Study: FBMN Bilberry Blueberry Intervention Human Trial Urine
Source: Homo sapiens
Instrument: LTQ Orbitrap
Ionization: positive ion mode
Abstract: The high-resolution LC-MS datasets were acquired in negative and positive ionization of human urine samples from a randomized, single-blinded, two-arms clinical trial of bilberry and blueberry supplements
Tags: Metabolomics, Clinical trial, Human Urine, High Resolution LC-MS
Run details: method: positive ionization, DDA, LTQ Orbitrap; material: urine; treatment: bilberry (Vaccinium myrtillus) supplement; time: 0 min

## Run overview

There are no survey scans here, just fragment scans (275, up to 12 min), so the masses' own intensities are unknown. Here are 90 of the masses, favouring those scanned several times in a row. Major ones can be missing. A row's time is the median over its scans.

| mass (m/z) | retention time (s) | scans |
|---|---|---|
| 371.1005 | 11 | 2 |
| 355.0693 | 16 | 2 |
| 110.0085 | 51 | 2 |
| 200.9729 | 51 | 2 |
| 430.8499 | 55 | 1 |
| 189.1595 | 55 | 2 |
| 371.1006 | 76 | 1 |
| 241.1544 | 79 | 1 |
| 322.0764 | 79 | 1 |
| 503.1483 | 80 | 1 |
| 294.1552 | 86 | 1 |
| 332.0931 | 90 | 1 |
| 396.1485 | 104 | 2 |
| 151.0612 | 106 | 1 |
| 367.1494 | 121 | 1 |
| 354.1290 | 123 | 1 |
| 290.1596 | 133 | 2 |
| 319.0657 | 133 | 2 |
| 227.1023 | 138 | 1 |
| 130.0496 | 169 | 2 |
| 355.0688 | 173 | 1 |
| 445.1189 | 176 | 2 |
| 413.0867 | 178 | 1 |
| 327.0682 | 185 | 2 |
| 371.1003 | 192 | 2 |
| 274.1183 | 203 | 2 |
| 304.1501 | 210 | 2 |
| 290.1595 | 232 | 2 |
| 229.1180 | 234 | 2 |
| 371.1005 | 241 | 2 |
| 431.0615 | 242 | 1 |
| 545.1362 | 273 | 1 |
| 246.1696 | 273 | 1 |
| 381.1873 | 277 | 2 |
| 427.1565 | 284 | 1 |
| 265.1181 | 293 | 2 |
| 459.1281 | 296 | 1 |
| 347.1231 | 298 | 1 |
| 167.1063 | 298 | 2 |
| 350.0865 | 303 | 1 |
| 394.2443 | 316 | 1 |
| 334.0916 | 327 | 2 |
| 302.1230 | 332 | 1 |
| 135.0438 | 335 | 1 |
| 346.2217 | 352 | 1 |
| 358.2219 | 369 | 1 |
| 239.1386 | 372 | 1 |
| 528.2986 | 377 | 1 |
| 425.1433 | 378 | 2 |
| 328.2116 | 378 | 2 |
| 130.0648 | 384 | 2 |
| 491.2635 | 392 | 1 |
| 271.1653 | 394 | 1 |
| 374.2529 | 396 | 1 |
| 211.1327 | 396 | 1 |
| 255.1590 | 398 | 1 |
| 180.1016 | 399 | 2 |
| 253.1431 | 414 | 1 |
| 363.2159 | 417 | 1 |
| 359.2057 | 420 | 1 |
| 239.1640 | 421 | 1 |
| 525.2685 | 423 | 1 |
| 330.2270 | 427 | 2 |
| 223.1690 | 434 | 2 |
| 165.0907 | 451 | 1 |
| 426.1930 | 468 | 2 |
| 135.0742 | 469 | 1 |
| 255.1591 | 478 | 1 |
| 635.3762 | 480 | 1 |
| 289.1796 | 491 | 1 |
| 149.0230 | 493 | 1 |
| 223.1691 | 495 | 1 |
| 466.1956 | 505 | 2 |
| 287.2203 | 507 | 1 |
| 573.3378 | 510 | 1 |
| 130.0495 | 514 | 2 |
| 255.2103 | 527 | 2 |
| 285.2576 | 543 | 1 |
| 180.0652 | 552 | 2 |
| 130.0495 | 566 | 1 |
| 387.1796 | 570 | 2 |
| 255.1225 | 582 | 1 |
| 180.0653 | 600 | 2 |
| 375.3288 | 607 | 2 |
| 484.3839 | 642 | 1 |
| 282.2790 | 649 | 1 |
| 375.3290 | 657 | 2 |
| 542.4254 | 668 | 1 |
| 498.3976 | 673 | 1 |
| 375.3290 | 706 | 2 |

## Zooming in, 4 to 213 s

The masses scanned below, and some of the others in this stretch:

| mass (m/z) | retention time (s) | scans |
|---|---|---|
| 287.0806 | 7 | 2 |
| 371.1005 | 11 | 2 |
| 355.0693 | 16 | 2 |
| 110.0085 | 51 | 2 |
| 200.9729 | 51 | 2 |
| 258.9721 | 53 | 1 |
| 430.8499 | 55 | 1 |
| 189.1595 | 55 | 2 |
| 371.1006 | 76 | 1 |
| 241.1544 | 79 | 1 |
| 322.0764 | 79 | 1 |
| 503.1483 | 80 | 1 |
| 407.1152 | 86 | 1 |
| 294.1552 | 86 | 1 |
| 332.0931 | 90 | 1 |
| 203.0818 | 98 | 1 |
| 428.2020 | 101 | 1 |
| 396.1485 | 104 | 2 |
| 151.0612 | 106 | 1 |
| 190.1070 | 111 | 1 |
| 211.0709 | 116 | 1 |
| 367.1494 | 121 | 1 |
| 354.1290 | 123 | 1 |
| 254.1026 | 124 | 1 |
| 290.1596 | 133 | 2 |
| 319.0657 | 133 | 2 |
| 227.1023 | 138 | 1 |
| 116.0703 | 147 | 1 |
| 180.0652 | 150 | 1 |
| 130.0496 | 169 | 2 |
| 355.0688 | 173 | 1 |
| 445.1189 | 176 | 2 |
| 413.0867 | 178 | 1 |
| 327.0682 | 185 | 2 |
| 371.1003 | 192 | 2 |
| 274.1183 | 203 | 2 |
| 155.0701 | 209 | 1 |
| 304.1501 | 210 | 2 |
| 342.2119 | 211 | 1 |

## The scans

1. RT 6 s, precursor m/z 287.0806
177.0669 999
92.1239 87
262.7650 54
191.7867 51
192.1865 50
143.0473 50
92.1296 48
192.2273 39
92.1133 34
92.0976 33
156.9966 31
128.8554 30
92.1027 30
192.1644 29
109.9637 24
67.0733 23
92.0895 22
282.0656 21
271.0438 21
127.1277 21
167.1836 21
Best ion formula, uncertain: C9H21O6P2+. This scan alone may not settle the call. (p = 0.72).
Peak formulas, by exact mass: 177.0669: C7H14O3P+
Structure candidates for C9H20O6P2 [M+H]+, most likely first: CCC1(COP(C)(=O)OC)COP(C)(=O)OC1 0.24; something else 0.76

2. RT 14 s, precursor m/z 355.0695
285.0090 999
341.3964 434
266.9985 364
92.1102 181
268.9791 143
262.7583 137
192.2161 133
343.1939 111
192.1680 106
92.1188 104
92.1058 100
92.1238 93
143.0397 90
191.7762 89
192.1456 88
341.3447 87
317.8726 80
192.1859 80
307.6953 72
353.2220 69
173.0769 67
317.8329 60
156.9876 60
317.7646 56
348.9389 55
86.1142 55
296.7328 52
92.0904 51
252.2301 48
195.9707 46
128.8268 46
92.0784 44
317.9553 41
Reads as siloxane background ion. This scan alone may not settle the call. (p = 0.93)

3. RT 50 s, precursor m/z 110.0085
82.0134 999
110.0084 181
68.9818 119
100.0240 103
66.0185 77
Reads as magnesium adduct ion (MgC3H4NO2+). (p = 0.71)

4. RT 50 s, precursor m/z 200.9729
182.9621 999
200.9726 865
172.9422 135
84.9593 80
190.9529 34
Reads as inorganic or metal-containing ion. (p = 0.80)

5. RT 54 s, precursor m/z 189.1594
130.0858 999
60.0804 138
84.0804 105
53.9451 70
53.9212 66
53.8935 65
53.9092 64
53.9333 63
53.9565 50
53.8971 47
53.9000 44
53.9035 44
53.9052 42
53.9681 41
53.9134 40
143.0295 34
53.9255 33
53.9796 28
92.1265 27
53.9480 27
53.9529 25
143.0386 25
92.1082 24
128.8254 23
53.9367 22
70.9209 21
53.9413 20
Composition C9H21N2O2+; not identified further. (p = 1.00). Likely class: Carboxylic acids and derivatives.
Peak formulas, by exact mass: 130.0858: C6H12NO2+ (C3H9N lost); 84.0804: C5H10N+; 60.0804: C3H10N+
Structure candidates for C9H20N2O2 [M]+, most likely first: Nepsilon,nepsilon,nepsilon-trimethyllysine, C[N+](C)(C)CCCCC(N)C(=O)[O-] 0.41; something else 0.59

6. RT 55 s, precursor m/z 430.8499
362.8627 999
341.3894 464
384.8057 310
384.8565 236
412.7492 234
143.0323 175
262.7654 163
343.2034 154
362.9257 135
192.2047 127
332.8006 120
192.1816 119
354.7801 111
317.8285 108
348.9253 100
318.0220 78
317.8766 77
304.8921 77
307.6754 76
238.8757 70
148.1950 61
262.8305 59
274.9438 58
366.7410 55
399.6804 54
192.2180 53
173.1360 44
Reads as inorganic or metal-containing ion. (p = 0.65)

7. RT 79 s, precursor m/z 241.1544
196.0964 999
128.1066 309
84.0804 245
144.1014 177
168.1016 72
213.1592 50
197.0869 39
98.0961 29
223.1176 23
Composition C12H21N2O3+; not identified further. (p = 0.95).
Peak formulas, by exact mass: 213.1592: C11H21N2O2+ (CO lost); 196.0964: C10H14NO3+ (C2H7N lost); 168.1016: C9H14NO2+ (C3H7NO lost); 144.1014: C7H14NO2+ (C5H7NO lost); 128.1066: C7H14NO+; 84.0804: C5H10N+

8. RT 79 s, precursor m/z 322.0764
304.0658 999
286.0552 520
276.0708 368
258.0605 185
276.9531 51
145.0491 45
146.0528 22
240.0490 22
Composition C11H16NO10+; not identified further. (p = 0.97). Likely class: Carboxylic acids and derivatives.
Peak formulas, by exact mass: 304.0658: C11H14NO9+ (H2O lost); 286.0552: C11H12NO8+ (2 H2O lost); 276.0708: C10H14NO8+ (CH2O2 lost); 258.0605: C10H12NO7+ (CH2O2 + H2O lost); 145.0491: C6H9O4+

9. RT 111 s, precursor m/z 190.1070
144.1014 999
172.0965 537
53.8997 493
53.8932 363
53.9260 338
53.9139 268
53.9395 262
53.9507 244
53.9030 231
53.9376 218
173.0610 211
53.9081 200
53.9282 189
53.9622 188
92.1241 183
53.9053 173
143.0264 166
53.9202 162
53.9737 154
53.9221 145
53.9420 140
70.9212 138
Composition C8H16NO4+; not identified further. Some main peaks are unassigned, so the spectrum may be mixed.

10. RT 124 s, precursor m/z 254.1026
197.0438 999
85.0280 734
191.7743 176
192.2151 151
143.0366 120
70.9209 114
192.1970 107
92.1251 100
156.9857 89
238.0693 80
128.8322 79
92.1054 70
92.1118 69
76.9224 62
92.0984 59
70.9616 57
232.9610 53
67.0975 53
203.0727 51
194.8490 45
Tentative formulas, best first: C12H16NO5+ 0.16.

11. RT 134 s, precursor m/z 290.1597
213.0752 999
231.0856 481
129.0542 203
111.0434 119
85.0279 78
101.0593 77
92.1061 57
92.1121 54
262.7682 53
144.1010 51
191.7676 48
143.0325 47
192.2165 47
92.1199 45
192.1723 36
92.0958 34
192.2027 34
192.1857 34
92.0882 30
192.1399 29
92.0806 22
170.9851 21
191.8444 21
Composition C13H24NO6+; not identified further. (p = 1.00). Likely class: Fatty Acyls.
Peak formulas, by exact mass: 231.0856: C10H15O6+ (C3H9N lost); 213.0752: C10H13O5+; 144.1010: C7H14NO2+; 129.0542: C6H9O3+; 111.0434: C6H7O2+; 101.0593: C5H9O2+; 85.0279: C4H5O2+

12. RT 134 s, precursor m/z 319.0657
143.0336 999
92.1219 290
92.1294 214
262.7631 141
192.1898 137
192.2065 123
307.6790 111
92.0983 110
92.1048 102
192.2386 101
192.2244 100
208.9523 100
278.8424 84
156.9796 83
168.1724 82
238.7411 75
No confident match or formula.

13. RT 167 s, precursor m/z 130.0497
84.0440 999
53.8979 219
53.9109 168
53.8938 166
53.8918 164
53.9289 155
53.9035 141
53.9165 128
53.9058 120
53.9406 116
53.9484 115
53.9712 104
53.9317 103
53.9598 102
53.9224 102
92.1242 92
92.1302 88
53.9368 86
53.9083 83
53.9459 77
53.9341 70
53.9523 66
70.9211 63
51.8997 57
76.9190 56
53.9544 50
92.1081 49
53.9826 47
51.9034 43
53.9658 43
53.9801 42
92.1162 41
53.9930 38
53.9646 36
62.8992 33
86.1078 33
Ion C5H8NO3+, likely [M+H]+ of C5H7NO3; structure open. Some main peaks are unassigned, so the spectrum may be mixed.

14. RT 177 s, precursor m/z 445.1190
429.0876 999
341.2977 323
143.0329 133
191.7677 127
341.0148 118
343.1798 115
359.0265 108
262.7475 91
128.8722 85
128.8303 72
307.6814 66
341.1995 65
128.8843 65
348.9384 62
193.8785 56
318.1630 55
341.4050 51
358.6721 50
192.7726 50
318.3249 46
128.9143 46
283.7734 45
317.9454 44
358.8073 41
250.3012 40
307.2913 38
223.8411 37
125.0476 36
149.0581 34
Reads as siloxane background ion. This scan alone may not settle the call. (p = 0.93)

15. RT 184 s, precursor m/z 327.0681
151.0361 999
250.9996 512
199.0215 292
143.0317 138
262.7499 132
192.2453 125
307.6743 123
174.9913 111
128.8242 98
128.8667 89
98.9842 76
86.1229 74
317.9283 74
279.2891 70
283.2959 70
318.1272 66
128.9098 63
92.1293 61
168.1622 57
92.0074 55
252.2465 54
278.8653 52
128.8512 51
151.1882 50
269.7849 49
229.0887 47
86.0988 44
Best ion formula, uncertain: C12H16NaO9+. (p = 0.64).
Peak formulas, by exact mass: 199.0215: C6H8NaO6+; 151.0361: C6H8NaO3+

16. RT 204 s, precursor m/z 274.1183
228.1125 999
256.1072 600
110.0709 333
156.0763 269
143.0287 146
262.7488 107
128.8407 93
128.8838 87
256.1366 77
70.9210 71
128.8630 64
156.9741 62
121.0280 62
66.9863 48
[M+H]+ of C14H15N3O3; a weak lead is O=C(Cc1ccccc1)NC(Cc1cnc[nH]1)C(=O)O or something close to it. (p = 0.55). Likely class: Carboxylic acids and derivatives.
Peak formulas, by exact mass: 256.1072: C14H14N3O2+ (H2O lost); 228.1125: C13H14N3O+ (CH2O2 lost); 156.0763: C6H10N3O2+; 121.0280: C7H5O2+; 110.0709: C5H8N3+
Structure candidates for C14H15N3O3 [M+H]+, most likely first: O=C(Cc1ccccc1)NC(Cc1cnc[nH]1)C(=O)O 0.15; something else 0.85

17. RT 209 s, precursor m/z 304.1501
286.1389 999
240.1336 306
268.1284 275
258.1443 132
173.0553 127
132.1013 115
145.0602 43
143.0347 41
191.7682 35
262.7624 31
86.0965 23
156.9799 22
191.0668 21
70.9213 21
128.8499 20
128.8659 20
Ion C12H22N3O6+, likely [M+H]+ of C12H21N3O6; structure open. (p = 0.99).
Peak formulas, by exact mass: 286.1389: C12H20N3O5+ (H2O lost); 268.1284: C12H18N3O4+ (2 H2O lost); 258.1443: C11H20N3O4+ (CH2O2 lost); 240.1336: C11H18N3O3+ (CH2O2 + H2O lost); 173.0553: C6H9N2O4+; 145.0602: C5H9N2O3+; 132.1013: C6H14NO2+

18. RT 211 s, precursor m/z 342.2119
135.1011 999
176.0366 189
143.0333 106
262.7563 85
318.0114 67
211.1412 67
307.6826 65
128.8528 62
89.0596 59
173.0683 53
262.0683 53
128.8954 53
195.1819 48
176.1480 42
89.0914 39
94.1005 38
Best ion formula, uncertain: C14H32NO8+. (p = 0.64).
Peak formulas, by exact mass: 135.1011: C6H15O3+; 89.0596: C4H9O2+

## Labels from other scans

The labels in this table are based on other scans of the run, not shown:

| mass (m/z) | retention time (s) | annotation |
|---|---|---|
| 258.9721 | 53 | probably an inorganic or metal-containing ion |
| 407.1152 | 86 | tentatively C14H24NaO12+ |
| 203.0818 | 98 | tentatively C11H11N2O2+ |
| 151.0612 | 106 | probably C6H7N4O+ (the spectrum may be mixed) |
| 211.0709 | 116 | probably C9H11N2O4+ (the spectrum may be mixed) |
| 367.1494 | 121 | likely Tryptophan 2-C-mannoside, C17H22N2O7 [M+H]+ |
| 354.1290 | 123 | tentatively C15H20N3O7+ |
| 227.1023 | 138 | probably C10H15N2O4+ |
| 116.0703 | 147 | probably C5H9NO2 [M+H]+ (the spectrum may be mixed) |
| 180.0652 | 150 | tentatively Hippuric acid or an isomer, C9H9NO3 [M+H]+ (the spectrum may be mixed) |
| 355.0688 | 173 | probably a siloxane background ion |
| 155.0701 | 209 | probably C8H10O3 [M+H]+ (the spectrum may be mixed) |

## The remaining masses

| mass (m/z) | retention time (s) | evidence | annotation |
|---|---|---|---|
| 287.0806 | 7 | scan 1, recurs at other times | tentatively C9H21O6P2+ (perhaps background, or a peak's tail) |
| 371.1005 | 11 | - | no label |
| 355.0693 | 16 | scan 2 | probably a siloxane background ion |
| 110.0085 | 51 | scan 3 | probably a magnesium adduct ion |
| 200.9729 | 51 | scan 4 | probably an inorganic or metal-containing ion |
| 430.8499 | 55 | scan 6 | probably an inorganic or metal-containing ion |
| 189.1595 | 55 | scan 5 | C9H21N2O2+ |
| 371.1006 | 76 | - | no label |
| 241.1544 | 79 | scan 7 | C12H21N2O3+ |
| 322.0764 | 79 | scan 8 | C11H16NO10+ |
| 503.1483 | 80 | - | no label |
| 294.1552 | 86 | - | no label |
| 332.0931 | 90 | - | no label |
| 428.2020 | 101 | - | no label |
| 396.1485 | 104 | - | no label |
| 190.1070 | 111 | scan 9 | probably C8H16NO4+ (the spectrum may be mixed) |
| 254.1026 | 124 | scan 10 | no label |
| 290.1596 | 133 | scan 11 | C13H24NO6+ |
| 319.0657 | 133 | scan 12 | no label |
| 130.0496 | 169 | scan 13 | probably C5H7NO3 [M+H]+ (the spectrum may be mixed) |
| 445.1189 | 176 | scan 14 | probably a siloxane background ion |
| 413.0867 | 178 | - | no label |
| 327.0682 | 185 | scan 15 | tentatively C12H16NaO9+ |
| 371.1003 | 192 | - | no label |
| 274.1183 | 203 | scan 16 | tentatively O=C(Cc1ccccc1)NC(Cc1cnc[nH]1)C(=O)O or an isomer, C14H15N3O3 [M+H]+ |
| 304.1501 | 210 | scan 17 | probably C12H21N3O6 [M+H]+ |
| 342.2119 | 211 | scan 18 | tentatively C14H32NO8+ |